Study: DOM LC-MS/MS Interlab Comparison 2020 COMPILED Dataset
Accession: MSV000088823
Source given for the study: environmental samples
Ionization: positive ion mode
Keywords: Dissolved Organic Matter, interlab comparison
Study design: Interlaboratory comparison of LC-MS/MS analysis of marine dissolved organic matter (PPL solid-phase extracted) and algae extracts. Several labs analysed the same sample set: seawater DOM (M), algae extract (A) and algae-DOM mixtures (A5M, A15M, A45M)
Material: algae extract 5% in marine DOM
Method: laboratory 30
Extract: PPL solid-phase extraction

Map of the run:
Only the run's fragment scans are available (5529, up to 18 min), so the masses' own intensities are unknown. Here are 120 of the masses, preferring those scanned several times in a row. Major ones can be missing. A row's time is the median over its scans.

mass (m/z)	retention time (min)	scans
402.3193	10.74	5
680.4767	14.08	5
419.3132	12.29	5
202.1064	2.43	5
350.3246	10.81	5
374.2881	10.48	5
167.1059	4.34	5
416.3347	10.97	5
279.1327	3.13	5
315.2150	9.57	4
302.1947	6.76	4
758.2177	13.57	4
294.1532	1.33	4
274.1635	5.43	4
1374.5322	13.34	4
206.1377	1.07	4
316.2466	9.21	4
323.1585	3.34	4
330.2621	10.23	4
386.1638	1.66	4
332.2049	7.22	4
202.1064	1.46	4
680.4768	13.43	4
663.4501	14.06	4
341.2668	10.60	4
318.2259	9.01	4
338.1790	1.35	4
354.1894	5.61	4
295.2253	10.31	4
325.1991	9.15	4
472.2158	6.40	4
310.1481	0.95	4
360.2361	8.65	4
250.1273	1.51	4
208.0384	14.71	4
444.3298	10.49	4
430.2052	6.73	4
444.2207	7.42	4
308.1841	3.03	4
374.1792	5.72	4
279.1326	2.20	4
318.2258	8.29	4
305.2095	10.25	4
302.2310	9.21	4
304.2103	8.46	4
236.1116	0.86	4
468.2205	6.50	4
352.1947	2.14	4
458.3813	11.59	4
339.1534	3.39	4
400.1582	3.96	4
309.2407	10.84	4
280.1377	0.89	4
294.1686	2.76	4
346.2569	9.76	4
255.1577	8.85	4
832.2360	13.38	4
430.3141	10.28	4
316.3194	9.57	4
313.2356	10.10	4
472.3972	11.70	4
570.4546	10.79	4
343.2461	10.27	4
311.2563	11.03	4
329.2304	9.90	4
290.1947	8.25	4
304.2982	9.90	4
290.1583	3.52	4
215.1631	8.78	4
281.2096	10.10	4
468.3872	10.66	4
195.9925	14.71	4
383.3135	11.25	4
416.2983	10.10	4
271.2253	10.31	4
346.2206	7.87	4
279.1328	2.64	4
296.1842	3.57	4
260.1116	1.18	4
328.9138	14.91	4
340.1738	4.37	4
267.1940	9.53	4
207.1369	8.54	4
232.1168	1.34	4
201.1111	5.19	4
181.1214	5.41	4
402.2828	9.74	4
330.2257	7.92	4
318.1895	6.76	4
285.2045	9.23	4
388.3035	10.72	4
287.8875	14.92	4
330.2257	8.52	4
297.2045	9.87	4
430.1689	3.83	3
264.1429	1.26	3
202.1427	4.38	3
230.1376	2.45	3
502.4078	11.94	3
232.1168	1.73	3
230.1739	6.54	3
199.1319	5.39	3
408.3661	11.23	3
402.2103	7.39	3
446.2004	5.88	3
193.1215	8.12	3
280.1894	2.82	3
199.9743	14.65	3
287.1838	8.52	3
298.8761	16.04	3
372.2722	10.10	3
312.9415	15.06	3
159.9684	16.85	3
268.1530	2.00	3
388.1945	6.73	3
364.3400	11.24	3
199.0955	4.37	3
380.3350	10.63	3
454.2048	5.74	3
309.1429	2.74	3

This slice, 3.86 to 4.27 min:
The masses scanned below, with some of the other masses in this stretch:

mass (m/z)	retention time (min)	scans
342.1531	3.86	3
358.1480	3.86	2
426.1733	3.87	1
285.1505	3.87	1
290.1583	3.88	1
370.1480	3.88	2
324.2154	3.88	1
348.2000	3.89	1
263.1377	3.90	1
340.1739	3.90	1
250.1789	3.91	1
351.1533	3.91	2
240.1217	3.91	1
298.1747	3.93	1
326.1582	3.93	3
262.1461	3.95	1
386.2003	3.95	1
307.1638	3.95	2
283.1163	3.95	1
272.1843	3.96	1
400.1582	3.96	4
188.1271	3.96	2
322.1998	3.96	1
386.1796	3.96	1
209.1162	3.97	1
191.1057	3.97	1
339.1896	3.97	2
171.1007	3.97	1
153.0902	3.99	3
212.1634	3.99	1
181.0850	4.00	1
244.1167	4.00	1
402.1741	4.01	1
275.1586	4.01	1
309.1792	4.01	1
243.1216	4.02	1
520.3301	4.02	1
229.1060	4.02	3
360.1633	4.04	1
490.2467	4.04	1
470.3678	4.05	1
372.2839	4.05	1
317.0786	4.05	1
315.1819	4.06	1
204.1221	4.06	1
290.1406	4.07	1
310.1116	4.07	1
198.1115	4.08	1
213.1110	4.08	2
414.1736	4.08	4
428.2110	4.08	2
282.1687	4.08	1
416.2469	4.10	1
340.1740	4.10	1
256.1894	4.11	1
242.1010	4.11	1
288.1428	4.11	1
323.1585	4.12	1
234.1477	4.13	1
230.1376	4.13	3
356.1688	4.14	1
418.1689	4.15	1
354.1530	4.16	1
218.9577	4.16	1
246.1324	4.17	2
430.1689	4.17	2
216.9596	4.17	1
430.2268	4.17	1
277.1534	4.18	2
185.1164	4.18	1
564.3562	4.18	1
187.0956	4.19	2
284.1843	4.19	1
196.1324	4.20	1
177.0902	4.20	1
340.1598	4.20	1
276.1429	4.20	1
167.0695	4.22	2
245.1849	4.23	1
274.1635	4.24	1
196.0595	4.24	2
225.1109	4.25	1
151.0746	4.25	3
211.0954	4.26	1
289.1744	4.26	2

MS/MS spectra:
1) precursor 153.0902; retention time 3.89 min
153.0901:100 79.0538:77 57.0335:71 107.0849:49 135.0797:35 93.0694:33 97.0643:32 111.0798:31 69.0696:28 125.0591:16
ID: Ion formula C9H13O2+; adduct and structure open. Confidence 1.00.
Peak formulas, by exact mass:
  57.0335 C3H5O+ (C6H8O lost)
  69.0696 C5H9+ (C4H4O2 lost)
  79.0538 C6H7+ (C3H6O2 lost)
  93.0694 C7H9+ (C2H4O2 lost)
  97.0643 C6H9O+ (C3H4O lost)
  107.0849 C8H11+ (CH2O2 lost)
  111.0798 C7H11O+ (C2H2O lost)
  125.0591 C7H9O2+ (C2H4 lost)
  135.0797 C9H11O+ (H2O lost)
  153.0901 precursor

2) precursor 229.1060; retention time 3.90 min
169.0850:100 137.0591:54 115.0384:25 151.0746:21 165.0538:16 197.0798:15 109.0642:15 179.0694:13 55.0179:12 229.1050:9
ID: Likely formula C11H16O5 ([M+H]+, ion C11H17O5+). Confidence 0.95.
Peak formulas, by exact mass:
  55.0179 C3H3O+
  109.0642 C7H9O+
  115.0384 C5H7O3+
  137.0591 C8H9O2+ (C3H8O3 lost)
  151.0746 C9H11O2+ (C2H6O3 lost)
  165.0538 C9H9O3+
  169.0850 C9H13O3+ (C2H4O2 lost)
  179.0694 C10H11O3+
  197.0798 C10H13O4+ (CH4O lost)
  229.1050 precursor

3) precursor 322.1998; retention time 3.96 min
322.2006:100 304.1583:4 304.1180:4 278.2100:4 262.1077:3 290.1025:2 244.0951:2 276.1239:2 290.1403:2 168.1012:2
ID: Tentative composition C18H28NO4+.

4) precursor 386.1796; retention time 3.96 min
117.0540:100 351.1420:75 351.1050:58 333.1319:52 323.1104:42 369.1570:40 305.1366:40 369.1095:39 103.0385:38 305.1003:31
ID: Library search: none. Formula: undetermined. Mass differences fit H2O + NH3 to 351.1420. Fragments with one fitting formula: 117.0540 C5H9O3+, 103.0385 C4H7O3+.

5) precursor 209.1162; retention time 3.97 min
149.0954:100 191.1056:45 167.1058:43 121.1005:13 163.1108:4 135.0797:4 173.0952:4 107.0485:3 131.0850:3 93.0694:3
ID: Ion formula C12H17O3+; adduct and structure open. Confidence 1.00.
Peak formulas, by exact mass:
  121.1005 C9H13+ (C3H4O3 lost)
  149.0954 C10H13O+ (C2H4O2 lost)
  163.1108 C11H15O+ (CH2O2 lost)
  167.1058 C10H15O2+ (C2H2O lost)
  191.1056 C12H15O2+ (H2O lost)

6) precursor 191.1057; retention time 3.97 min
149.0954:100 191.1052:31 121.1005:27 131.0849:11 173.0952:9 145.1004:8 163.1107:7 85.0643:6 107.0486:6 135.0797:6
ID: Ion formula C12H15O2+; adduct and structure open. Confidence 1.00.
Peak formulas, by exact mass:
  85.0643 C5H9O+
  107.0486 C7H7O+ (C5H8O lost)
  121.1005 C9H13+ (C3H2O2 lost)
  131.0849 C10H11+ (C2H4O2 lost)
  135.0797 C9H11O+ (C3H4O lost)
  145.1004 C11H13+ (CH2O2 lost)
  149.0954 C10H13O+ (C2H2O lost)
  163.1107 C11H15O+ (CO lost)
  173.0952 C12H13O+ (H2O lost)
  191.1052 precursor

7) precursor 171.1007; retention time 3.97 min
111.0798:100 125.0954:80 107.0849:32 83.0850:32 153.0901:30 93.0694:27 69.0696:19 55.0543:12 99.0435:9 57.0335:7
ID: Level 3: related to the [M+H]+ ion of 3-phenyllactic acid, O=C(O)C(O)Cc1ccccc1, with +H4 (+4.0313 Da). Likely C9H14O3, observed as [M+H]+. The formula is firmer than the structure.
Peak formulas, by exact mass:
  83.0850 C6H11+ (C3H4O3 lost)
  93.0694 C7H9+ (C2H6O3 lost)
  107.0849 C8H11+ (CH2O2 + H2O lost)
  111.0798 C7H11O+ (C2H4O2 lost)
  125.0954 C8H13O+ (CH2O2 lost)
  153.0901 C9H13O2+ (H2O lost)

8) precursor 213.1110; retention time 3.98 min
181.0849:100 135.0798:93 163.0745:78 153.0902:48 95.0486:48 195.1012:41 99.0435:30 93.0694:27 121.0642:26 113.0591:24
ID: Ion formula C11H17O4+; adduct and structure open. Confidence 1.00.
Peak formulas, by exact mass:
  93.0694 C7H9+
  95.0486 C6H7O+
  99.0435 C5H7O2+
  113.0591 C6H9O2+
  121.0642 C8H9O+ (C3H8O3 lost)
  135.0798 C9H11O+ (C2H6O3 lost)
  153.0902 C9H13O2+ (C2H4O2 lost)
  163.0745 C10H11O2+
  181.0849 C10H13O3+ (CH4O lost)
  195.1012 C11H15O3+ (H2O lost)

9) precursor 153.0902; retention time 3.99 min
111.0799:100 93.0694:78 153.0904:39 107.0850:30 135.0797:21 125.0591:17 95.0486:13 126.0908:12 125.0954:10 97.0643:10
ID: Elutes with scan 7, and together they fit one molecule, C9H14O3, as [M+H]+ there and [M+H-H2O]+ here. So this ion is probably C9H13O2+.
Peak formulas, by exact mass:
  93.0694 C7H9+ (C2H4O2 lost)
  95.0486 C6H7O+ (C3H6O lost)
  97.0643 C6H9O+ (C3H4O lost)
  107.0850 C8H11+ (CH2O2 lost)
  111.0799 C7H11O+ (C2H2O lost)
  125.0591 C7H9O2+ (C2H4 lost)
  125.0954 C8H13O+ (CO lost)
  135.0797 C9H11O+ (H2O lost)
  153.0904 precursor

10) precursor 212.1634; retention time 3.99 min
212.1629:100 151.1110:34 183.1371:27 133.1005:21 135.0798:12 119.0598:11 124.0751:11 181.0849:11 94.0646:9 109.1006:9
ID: Ion formula C12H22NO2+; adduct and structure open. Confidence 0.94.
Peak formulas, by exact mass:
  94.0646 C6H8N+
  109.1006 C8H13+
  124.0751 C7H10NO+ (C5H12O lost)
  133.1005 C10H13+
  135.0798 C9H11O+
  151.1110 C10H15O+ (C2H7NO lost)
  183.1371 C11H19O2+ (CH3N lost)
  212.1629 precursor

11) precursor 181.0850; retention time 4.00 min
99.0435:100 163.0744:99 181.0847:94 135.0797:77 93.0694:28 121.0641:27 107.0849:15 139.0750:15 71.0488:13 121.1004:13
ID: Ion formula C10H13O3+; adduct and structure open. Confidence 1.00.
Peak formulas, by exact mass:
  71.0488 C4H7O+
  93.0694 C7H9+ (C3H4O3 lost)
  99.0435 C5H7O2+ (C5H6O lost)
  107.0849 C8H11+ (C2H2O3 lost)
  121.0641 C8H9O+ (C2H4O2 lost)
  135.0797 C9H11O+ (CH2O2 lost)
  139.0750 C8H11O2+ (C2H2O lost)
  163.0744 C10H11O2+ (H2O lost)
  181.0847 precursor

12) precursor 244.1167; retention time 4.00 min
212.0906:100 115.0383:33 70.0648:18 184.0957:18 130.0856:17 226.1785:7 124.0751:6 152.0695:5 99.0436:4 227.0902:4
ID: Likely formula C11H17NO5 ([M+H]+, ion C11H18NO5+). Confidence 0.77. Likely class: Carboxylic acids and derivatives.
Peak formulas, by exact mass:
  70.0648 C4H8N+
  99.0436 C5H7O2+
  115.0383 C5H7O3+
  124.0751 C7H10NO+
  130.0856 C6H12NO2+
  152.0695 C8H10NO2+ (C3H8O3 lost)
  184.0957 C9H14NO3+ (C2H4O2 lost)
  212.0906 C10H14NO4+ (CH4O lost)
  227.0902 C11H15O5+ (NH3 lost)
Candidates for C11H17NO5 [M+H]+, with the chance of each:
  methyl 1-(4-methoxy-4-oxobutanoyl)pyrrolidine-2-carboxylate, COC(=O)CCC(=O)N1CCCC1C(=O)OC 0.25
  something else 0.75

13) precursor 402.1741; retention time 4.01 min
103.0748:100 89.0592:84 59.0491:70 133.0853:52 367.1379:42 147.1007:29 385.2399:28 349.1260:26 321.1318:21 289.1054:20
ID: Likely formula C18H24O9 ([M+NH4]+, ion C18H28NO9+). Confidence 0.96.
Peak formulas, by exact mass:
  59.0491 C3H7O+
  89.0592 C4H9O2+
  103.0748 C5H11O2+
  133.0853 C6H13O3+
  147.1007 C7H15O3+
  289.1054 C16H17O5+
  321.1318 C17H21O6+
  349.1260 C18H21O7+ (2 H2O + NH3 lost)

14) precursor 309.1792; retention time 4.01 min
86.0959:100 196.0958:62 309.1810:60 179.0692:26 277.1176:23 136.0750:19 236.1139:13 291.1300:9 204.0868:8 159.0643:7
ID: Likely formula C16H24N2O4 ([M+H]+, ion C16H25N2O4+). Confidence 0.97. Likely class: Carboxylic acids and derivatives.
Peak formulas, by exact mass:
  86.0959 C5H12N+
  136.0750 C8H10NO+
  159.0643 C7H11O4+
  179.0692 C10H11O3+
  196.0958 C10H14NO3+
  236.1139 C12H16N2O3+•
  309.1810 precursor

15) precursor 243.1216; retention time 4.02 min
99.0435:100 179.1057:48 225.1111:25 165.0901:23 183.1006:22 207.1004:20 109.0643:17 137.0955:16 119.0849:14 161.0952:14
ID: Likely formula C12H18O5 ([M+H]+, ion C12H19O5+). Confidence 0.93.
Peak formulas, by exact mass:
  99.0435 C5H7O2+
  109.0643 C7H9O+
  119.0849 C9H11+
  137.0955 C9H13O+
  161.0952 C11H13O+
  165.0901 C10H13O2+ (C2H6O3 lost)
  179.1057 C11H15O2+ (CH2O2 + H2O lost)
  183.1006 C10H15O3+ (C2H4O2 lost)
  207.1004 C12H15O3+ (2 H2O lost)
  225.1111 C12H17O4+ (H2O lost)

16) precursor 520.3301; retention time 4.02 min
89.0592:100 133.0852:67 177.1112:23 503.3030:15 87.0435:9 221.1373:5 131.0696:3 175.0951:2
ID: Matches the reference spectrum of undecaethylene glycol. Formula C22H46O12, ion [M+NH4]+, structure OCCOCCOCCOCCOCCOCCOCCOCCOCCOCCOCCO. Class: Organic oxygen compounds > Organooxygen compounds.
Peak formulas, by exact mass:
  87.0435 C4H7O2+
  89.0592 C4H9O2+ from *CCOCCO
  131.0696 C6H11O3+
  133.0852 C6H13O3+ from *CCOCCOCCO
  175.0951 C8H15O4+
  177.1112 C8H17O4+ from *CCOCCOCCOCCO
  221.1373 C10H21O5+ from *CCOCCOCCOCCOCCO
  503.3030 C22H47O12+ (NH3 lost)

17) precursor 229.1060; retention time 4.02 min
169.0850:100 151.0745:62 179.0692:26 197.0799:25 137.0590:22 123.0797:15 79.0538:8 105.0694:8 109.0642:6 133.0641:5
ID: Likely formula C11H16O5 ([M+H]+, ion C11H17O5+). Confidence 0.99.
Peak formulas, by exact mass:
  79.0538 C6H7+
  105.0694 C8H9+
  109.0642 C7H9O+
  123.0797 C8H11O+
  133.0641 C9H9O+
  137.0590 C8H9O2+ (C3H8O3 lost)
  151.0745 C9H11O2+ (C2H6O3 lost)
  169.0850 C9H13O3+ (C2H4O2 lost)
  179.0692 C10H11O3+
  197.0799 C10H13O4+ (CH4O lost)

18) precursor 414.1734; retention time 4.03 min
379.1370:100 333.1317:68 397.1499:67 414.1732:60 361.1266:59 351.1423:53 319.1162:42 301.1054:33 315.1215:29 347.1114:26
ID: Likely formula C19H24O9 ([M+NH4]+, ion C19H28NO9+). Confidence 0.95.
Peak formulas, by exact mass:
  301.1054 C17H17O5+
  315.1215 C18H19O5+
  319.1162 C17H19O6+
  333.1317 C18H21O6+
  347.1114 C18H19O7+
  351.1423 C18H23O7+ (CH5NO2 lost)
  361.1266 C19H21O7+ (2 H2O + NH3 lost)
  379.1370 C19H23O8+ (H2O + NH3 lost)
  414.1732 precursor

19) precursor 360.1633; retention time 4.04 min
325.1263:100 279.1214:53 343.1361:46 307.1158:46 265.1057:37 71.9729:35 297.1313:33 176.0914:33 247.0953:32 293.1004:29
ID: Ion formula C16H26NO8+; adduct and structure open. Confidence 1.00.
Peak formulas, by exact mass:
  176.0914 C7H14NO4+
  247.0953 C14H15O4+
  265.1057 C14H17O5+
  279.1214 C15H19O5+
  293.1004 C15H17O6+
  297.1313 C15H21O6+ (CH5NO2 lost)
  307.1158 C16H19O6+ (2 H2O + NH3 lost)
  325.1263 C16H21O7+ (H2O + NH3 lost)
  343.1361 C16H23O8+ (NH3 lost)

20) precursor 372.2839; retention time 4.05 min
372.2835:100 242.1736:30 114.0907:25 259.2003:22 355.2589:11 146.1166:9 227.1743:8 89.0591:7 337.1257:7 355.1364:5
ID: Likely formula C19H37N3O4 ([M+H]+, ion C19H38N3O4+). Confidence 0.98. Likely class: Fatty Acyls.
Peak formulas, by exact mass:
  114.0907 C6H12NO+
  146.1166 C7H16NO2+
  227.1743 C12H23N2O2+
  242.1736 C13H24NO3+
  259.2003 C13H27N2O3+
  372.2835 precursor
Candidates for C19H37N3O4 [M+H]+, with the chance of each:
  COC(=O)CCCCCNC(=O)CCCCCNC(=O)CCCCCN (in silico) 0.17
  something else 0.83

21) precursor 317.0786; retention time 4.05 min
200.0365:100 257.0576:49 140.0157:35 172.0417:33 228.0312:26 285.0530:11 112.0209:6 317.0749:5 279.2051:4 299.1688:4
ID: Likely formula C12H16N2O6S ([M+H]+, ion C12H17N2O6S+). Confidence 0.98. Likely class: Carboxylic acids and derivatives.
Peak formulas, by exact mass:
  112.0209 C5H6NS+
  140.0157 C6H6NOS+
  172.0417 C7H10NO2S+
  200.0365 C8H10NO3S+
  228.0312 C9H10NO4S+ (C3H7NO2 lost)
  257.0576 C10H13N2O4S+ (C2H4O2 lost)
  285.0530 C11H13N2O5S+ (CH4O lost)
  317.0749 precursor
Candidates for C12H16N2O6S [M+H]+, with the chance of each:
  COC(=O)CNC(=O)C1CSC2(C(=O)OC)CCC(=O)N12 (in silico) 0.11
  something else 0.89

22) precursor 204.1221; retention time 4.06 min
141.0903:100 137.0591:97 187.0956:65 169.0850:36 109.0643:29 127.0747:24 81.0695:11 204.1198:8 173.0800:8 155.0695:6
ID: Ion formula C9H18NO4+; adduct and structure open. Confidence 1.00.
Peak formulas, by exact mass:
  81.0695 C6H9+
  109.0643 C7H9O+
  127.0747 C7H11O2+ (C2H7NO2 lost)
  137.0591 C8H9O2+
  141.0903 C8H13O2+ (CH5NO2 lost)
  155.0695 C8H11O3+
  169.0850 C9H13O3+ (H2O + NH3 lost)
  173.0800 C8H13O4+ (CH5N lost)
  187.0956 C9H15O4+ (NH3 lost)
  204.1198 precursor

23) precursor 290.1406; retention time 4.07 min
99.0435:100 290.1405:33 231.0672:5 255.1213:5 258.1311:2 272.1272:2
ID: Ion formula C13H24NO4S+; adduct and structure open. Confidence 0.95.
Peak formulas, by exact mass:
  99.0435 C5H7O2+
  231.0672 C10H15O4S+ (C3H9N lost)
  290.1405 precursor

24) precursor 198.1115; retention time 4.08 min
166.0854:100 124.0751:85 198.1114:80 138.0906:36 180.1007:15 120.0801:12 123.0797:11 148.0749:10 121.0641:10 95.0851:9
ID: Ion formula C10H16NO3+; adduct and structure open. Confidence 1.00.
Peak formulas, by exact mass:
  95.0851 C7H11+
  120.0801 C8H10N+ (C2H6O3 lost)
  121.0641 C8H9O+ (C2H7NO2 lost)
  123.0797 C8H11O+ (C2H5NO2 lost)
  124.0751 C7H10NO+ (C3H6O2 lost)
  138.0906 C8H12NO+ (C2H4O2 lost)
  148.0749 C9H10NO+
  166.0854 C9H12NO2+ (CH4O lost)
  180.1007 C10H14NO2+ (H2O lost)
  198.1114 precursor

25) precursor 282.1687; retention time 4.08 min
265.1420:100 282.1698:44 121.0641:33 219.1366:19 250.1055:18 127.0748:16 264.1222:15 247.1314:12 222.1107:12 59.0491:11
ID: Ion formula C15H24NO4+; adduct and structure open. Confidence 1.00.
Peak formulas, by exact mass:
  59.0491 C3H7O+
  121.0641 C8H9O+
  127.0748 C7H11O2+
  219.1366 C14H19O2+ (CH5NO2 lost)
  222.1107 C12H16NO3+ (C3H8O lost)
  247.1314 C15H19O3+ (H2O + NH3 lost)
  265.1420 C15H21O4+ (NH3 lost)
  282.1698 precursor

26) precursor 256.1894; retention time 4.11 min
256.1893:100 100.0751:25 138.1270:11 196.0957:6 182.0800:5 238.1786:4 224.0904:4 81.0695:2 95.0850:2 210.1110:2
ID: Ion formula C14H26NO3+; adduct and structure open. Confidence 0.99.
Peak formulas, by exact mass:
  81.0695 C6H9+
  95.0850 C7H11+
  100.0751 C5H10NO+
  138.1270 C9H16N+
  238.1786 C14H24NO2+ (H2O lost)
  256.1893 precursor

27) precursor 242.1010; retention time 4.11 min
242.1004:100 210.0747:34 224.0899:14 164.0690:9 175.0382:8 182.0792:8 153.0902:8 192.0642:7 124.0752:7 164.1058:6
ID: Ion formula C11H16NO5+; adduct and structure open. Confidence 1.00.
Peak formulas, by exact mass:
  124.0752 C7H10NO+
  153.0902 C9H13O2+ (C2H3NO3 lost)
  164.0690 C9H10NO2+ (C2H6O3 lost)
  164.1058 C10H14NO+ (CH2O4 lost)
  175.0382 C10H7O3+
  182.0792 C9H12NO3+ (C2H4O2 lost)
  192.0642 C10H10NO3+
  210.0747 C10H12NO4+ (CH4O lost)
  224.0899 C11H14NO4+ (H2O lost)
  242.1004 precursor

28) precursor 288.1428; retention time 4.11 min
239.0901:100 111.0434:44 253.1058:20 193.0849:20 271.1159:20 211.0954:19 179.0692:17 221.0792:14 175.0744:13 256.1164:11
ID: Ion formula C13H22NO6+; adduct and structure open. Confidence 1.00.
Peak formulas, by exact mass:
  111.0434 C6H7O2+
  175.0744 C11H11O2+
  179.0692 C10H11O3+
  193.0849 C11H13O3+
  211.0954 C11H15O4+ (C2H7NO2 lost)
  221.0792 C12H13O4+
  239.0901 C12H15O5+
  253.1058 C13H17O5+ (H2O + NH3 lost)
  256.1164 C12H18NO5+ (CH4O lost)
  271.1159 C13H19O6+ (NH3 lost)

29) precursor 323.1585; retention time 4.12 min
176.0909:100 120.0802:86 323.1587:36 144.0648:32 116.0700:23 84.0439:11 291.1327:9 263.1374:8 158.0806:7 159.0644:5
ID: Likely formula C16H22N2O5 ([M+H]+, ion C16H23N2O5+). Confidence 1.00. Likely class: Carboxylic acids and derivatives.
Peak formulas, by exact mass:
  84.0439 C4H6NO+
  116.0700 C5H10NO2+
  120.0802 C8H10N+
  144.0648 C6H10NO3+
  158.0806 C7H12NO3+
  159.0644 C7H11O4+
  176.0909 C7H14NO4+
  263.1374 C14H19N2O3+ (C2H4O2 lost)
  291.1327 C15H19N2O4+ (CH4O lost)
  323.1587 precursor
Candidates for C16H22N2O5 [M+H]+, with the chance of each:
  COC(=O)CCC(NC(=O)C(N)Cc1ccccc1)C(=O)OC 0.52
  something else 0.48

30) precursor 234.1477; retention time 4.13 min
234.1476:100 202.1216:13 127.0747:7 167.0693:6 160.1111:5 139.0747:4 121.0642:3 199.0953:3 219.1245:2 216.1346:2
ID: Ion formula C14H20NO2+; adduct and structure open. Confidence 0.99.
Peak formulas, by exact mass:
  121.0642 C8H9O+
  127.0747 C7H11O2+
  139.0747 C8H11O2+ (C6H9N lost)
  160.1111 C11H14N+ (C3H6O2 lost)
  202.1216 C13H16NO+ (CH4O lost)
  219.1245 C13H17NO2+•
  234.1476 precursor

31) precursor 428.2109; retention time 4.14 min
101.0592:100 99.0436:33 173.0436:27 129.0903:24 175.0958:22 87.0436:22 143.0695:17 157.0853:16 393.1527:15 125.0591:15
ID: Likely formula C17H30O11 ([M+NH4]+, ion C17H34NO11+). Confidence 0.92.
Peak formulas, by exact mass:
  87.0436 C4H7O2+
  99.0436 C5H7O2+
  101.0592 C5H9O2+
  125.0591 C7H9O2+
  129.0903 C7H13O2+
  143.0695 C7H11O3+
  157.0853 C8H13O3+
  173.0436 C7H9O5+
  175.0958 C8H15O4+

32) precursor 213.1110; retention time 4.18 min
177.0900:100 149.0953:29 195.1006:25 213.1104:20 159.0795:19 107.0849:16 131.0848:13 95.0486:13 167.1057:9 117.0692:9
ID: Ion formula C11H17O4+; adduct and structure open. Confidence 1.00.
Peak formulas, by exact mass:
  95.0486 C6H7O+
  107.0849 C8H11+
  117.0692 C9H9+
  131.0848 C10H11+
  149.0953 C10H13O+ (CH2O2 + H2O lost)
  159.0795 C11H11O+ (3 H2O lost)
  167.1057 C10H15O2+ (CH2O2 lost)
  177.0900 C11H13O2+ (2 H2O lost)
  195.1006 C11H15O3+ (H2O lost)
  213.1104 precursor

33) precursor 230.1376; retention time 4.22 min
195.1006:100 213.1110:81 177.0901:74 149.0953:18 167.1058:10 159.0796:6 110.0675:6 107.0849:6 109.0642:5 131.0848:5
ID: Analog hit: Isolactarorufin | CC1(C)CC2C(C1)C(C)(O)C13CC1(COC3=O)C2O | [M+NH4]+ | delta -54.0470 | -C4H6. Formula C11H16O4, [M+NH4]+. Treat the relationship as a lead only.
Peak formulas, by exact mass:
  107.0849 C8H11+
  109.0642 C7H9O+
  131.0848 C10H11+
  149.0953 C10H13O+
  159.0796 C11H11O+
  167.1058 C10H15O2+ (CH5NO2 lost)
  177.0901 C11H13O2+ (2 H2O + NH3 lost)
  195.1006 C11H15O3+ (H2O + NH3 lost)
  213.1110 C11H17O4+ (NH3 lost)

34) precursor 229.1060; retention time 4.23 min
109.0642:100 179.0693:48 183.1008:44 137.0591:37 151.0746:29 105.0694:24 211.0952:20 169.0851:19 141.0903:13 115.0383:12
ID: Ion formula C11H17O5+; adduct and structure open. Confidence 1.00.
Peak formulas, by exact mass:
  105.0694 C8H9+
  109.0642 C7H9O+
  115.0383 C5H7O3+
  137.0591 C8H9O2+ (C3H8O3 lost)
  141.0903 C8H13O2+ (C3H4O3 lost)
  151.0746 C9H11O2+ (C2H6O3 lost)
  169.0851 C9H13O3+ (C2H4O2 lost)
  179.0693 C10H11O3+
  183.1008 C10H15O3+ (CH2O2 lost)
  211.0952 C11H15O4+ (H2O lost)

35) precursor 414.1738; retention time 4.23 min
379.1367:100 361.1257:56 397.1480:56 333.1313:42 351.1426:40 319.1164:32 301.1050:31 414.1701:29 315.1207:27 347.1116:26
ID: Likely formula C19H24O9 ([M+NH4]+, ion C19H28NO9+). Confidence 0.95.
Peak formulas, by exact mass:
  301.1050 C17H17O5+
  315.1207 C18H19O5+
  319.1164 C17H19O6+
  333.1313 C18H21O6+
  347.1116 C18H19O7+
  351.1426 C18H23O7+ (CH5NO2 lost)
  361.1257 C19H21O7+ (2 H2O + NH3 lost)
  379.1367 C19H23O8+ (H2O + NH3 lost)
  397.1480 C19H25O9+ (NH3 lost)
  414.1701 precursor

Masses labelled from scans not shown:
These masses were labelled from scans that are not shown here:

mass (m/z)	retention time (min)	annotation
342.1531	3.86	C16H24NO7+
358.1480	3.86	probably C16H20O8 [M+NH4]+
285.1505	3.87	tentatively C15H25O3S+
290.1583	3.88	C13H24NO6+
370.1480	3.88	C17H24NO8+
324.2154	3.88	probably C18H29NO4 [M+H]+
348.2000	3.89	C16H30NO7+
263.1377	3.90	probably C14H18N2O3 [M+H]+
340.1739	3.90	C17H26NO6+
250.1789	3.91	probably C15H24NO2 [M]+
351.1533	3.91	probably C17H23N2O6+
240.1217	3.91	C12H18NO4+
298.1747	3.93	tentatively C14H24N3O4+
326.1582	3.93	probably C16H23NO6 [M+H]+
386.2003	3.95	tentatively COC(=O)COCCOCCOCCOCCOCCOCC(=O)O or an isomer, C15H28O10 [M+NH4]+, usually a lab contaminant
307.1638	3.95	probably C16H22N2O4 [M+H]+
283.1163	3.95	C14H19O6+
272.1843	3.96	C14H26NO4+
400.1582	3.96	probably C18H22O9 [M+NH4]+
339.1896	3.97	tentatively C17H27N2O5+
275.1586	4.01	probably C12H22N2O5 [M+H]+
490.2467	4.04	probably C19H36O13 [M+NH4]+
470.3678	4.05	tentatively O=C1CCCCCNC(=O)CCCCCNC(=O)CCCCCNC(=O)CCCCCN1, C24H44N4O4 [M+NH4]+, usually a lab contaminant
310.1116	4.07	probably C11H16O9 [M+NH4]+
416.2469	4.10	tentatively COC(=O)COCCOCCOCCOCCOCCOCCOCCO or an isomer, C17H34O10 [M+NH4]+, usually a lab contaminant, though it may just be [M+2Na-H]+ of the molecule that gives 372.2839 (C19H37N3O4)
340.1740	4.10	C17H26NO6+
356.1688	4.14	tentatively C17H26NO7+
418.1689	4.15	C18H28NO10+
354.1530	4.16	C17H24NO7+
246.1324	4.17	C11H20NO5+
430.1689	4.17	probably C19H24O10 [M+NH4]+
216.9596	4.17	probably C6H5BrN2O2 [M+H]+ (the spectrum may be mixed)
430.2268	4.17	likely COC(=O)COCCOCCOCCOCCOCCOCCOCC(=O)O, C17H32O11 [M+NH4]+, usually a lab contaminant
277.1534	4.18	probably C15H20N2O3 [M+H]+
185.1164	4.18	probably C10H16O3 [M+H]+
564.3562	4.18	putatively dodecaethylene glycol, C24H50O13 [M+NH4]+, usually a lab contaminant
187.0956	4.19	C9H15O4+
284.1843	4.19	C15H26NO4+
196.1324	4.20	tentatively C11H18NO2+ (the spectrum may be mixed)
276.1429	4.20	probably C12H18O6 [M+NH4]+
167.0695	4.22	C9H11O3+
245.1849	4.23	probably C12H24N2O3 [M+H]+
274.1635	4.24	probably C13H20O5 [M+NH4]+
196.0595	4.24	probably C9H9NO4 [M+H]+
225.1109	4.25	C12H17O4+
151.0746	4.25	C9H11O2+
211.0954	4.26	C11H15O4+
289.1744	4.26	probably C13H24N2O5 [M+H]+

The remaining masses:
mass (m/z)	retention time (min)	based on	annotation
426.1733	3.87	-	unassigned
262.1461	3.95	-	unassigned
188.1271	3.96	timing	probably [M+NH4]+ of the molecule that gives 171.1007 (C9H14O3)
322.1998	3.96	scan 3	tentatively C18H28NO4+
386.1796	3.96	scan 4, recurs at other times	unassigned (perhaps background, or a peak's tail)
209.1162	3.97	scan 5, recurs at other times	C12H17O3+ (perhaps background, or a peak's tail)
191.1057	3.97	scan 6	C12H15O2+
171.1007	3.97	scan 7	probably C9H14O3 [M+H]+
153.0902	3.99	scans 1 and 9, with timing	probably [M+H-H2O]+ of the molecule that gives 171.1007 (C9H14O3)
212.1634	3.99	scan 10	C12H22NO2+
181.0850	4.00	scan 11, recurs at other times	C10H13O3+ (perhaps background, or a peak's tail)
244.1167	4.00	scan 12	probably C11H17NO5 [M+H]+
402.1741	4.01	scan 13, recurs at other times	probably C18H24O9 [M+NH4]+ (perhaps background, or a peak's tail)
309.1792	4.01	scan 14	probably C16H24N2O4 [M+H]+
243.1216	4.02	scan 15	probably C12H18O5 [M+H]+
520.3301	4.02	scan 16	putatively undecaethylene glycol, C22H46O12 [M+NH4]+, usually a lab contaminant
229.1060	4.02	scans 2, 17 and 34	probably C11H16O5 [M+H]+
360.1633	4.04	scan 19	C16H26NO8+
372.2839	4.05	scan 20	probably C19H37N3O4 [M+H]+
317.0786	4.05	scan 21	probably C12H16N2O6S [M+H]+
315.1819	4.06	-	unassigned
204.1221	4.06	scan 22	C9H18NO4+
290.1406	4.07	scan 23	C13H24NO4S+
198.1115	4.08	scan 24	C10H16NO3+
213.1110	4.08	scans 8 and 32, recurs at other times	C11H17O4+ (perhaps background, or a peak's tail)
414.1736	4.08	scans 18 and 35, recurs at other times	probably C19H24O9 [M+NH4]+ (perhaps background, or a peak's tail)
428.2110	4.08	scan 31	probably C17H30O11 [M+NH4]+
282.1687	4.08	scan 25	C15H24NO4+
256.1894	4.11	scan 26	C14H26NO3+
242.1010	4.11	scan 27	C11H16NO5+
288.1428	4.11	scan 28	C13H22NO6+
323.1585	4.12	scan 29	probably C16H22N2O5 [M+H]+
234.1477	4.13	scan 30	C14H20NO2+
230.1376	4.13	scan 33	probably C11H16O4 [M+NH4]+
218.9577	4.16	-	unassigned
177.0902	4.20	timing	probably [M+H-2H2O]+ of the molecule that gives 230.1376 (C11H16O4)
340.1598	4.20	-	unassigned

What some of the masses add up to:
- At 3.97 min, 3 masses probably come from one molecule, C9H14O3: 171.1007 [M+H]+, 188.1271 [M+NH4]+ and 153.0902 [M+H-H2O]+.
- At 4.13 min, 2 masses probably come from one molecule, C11H16O4: 230.1376 [M+NH4]+ and 177.0902 [M+H-2H2O]+.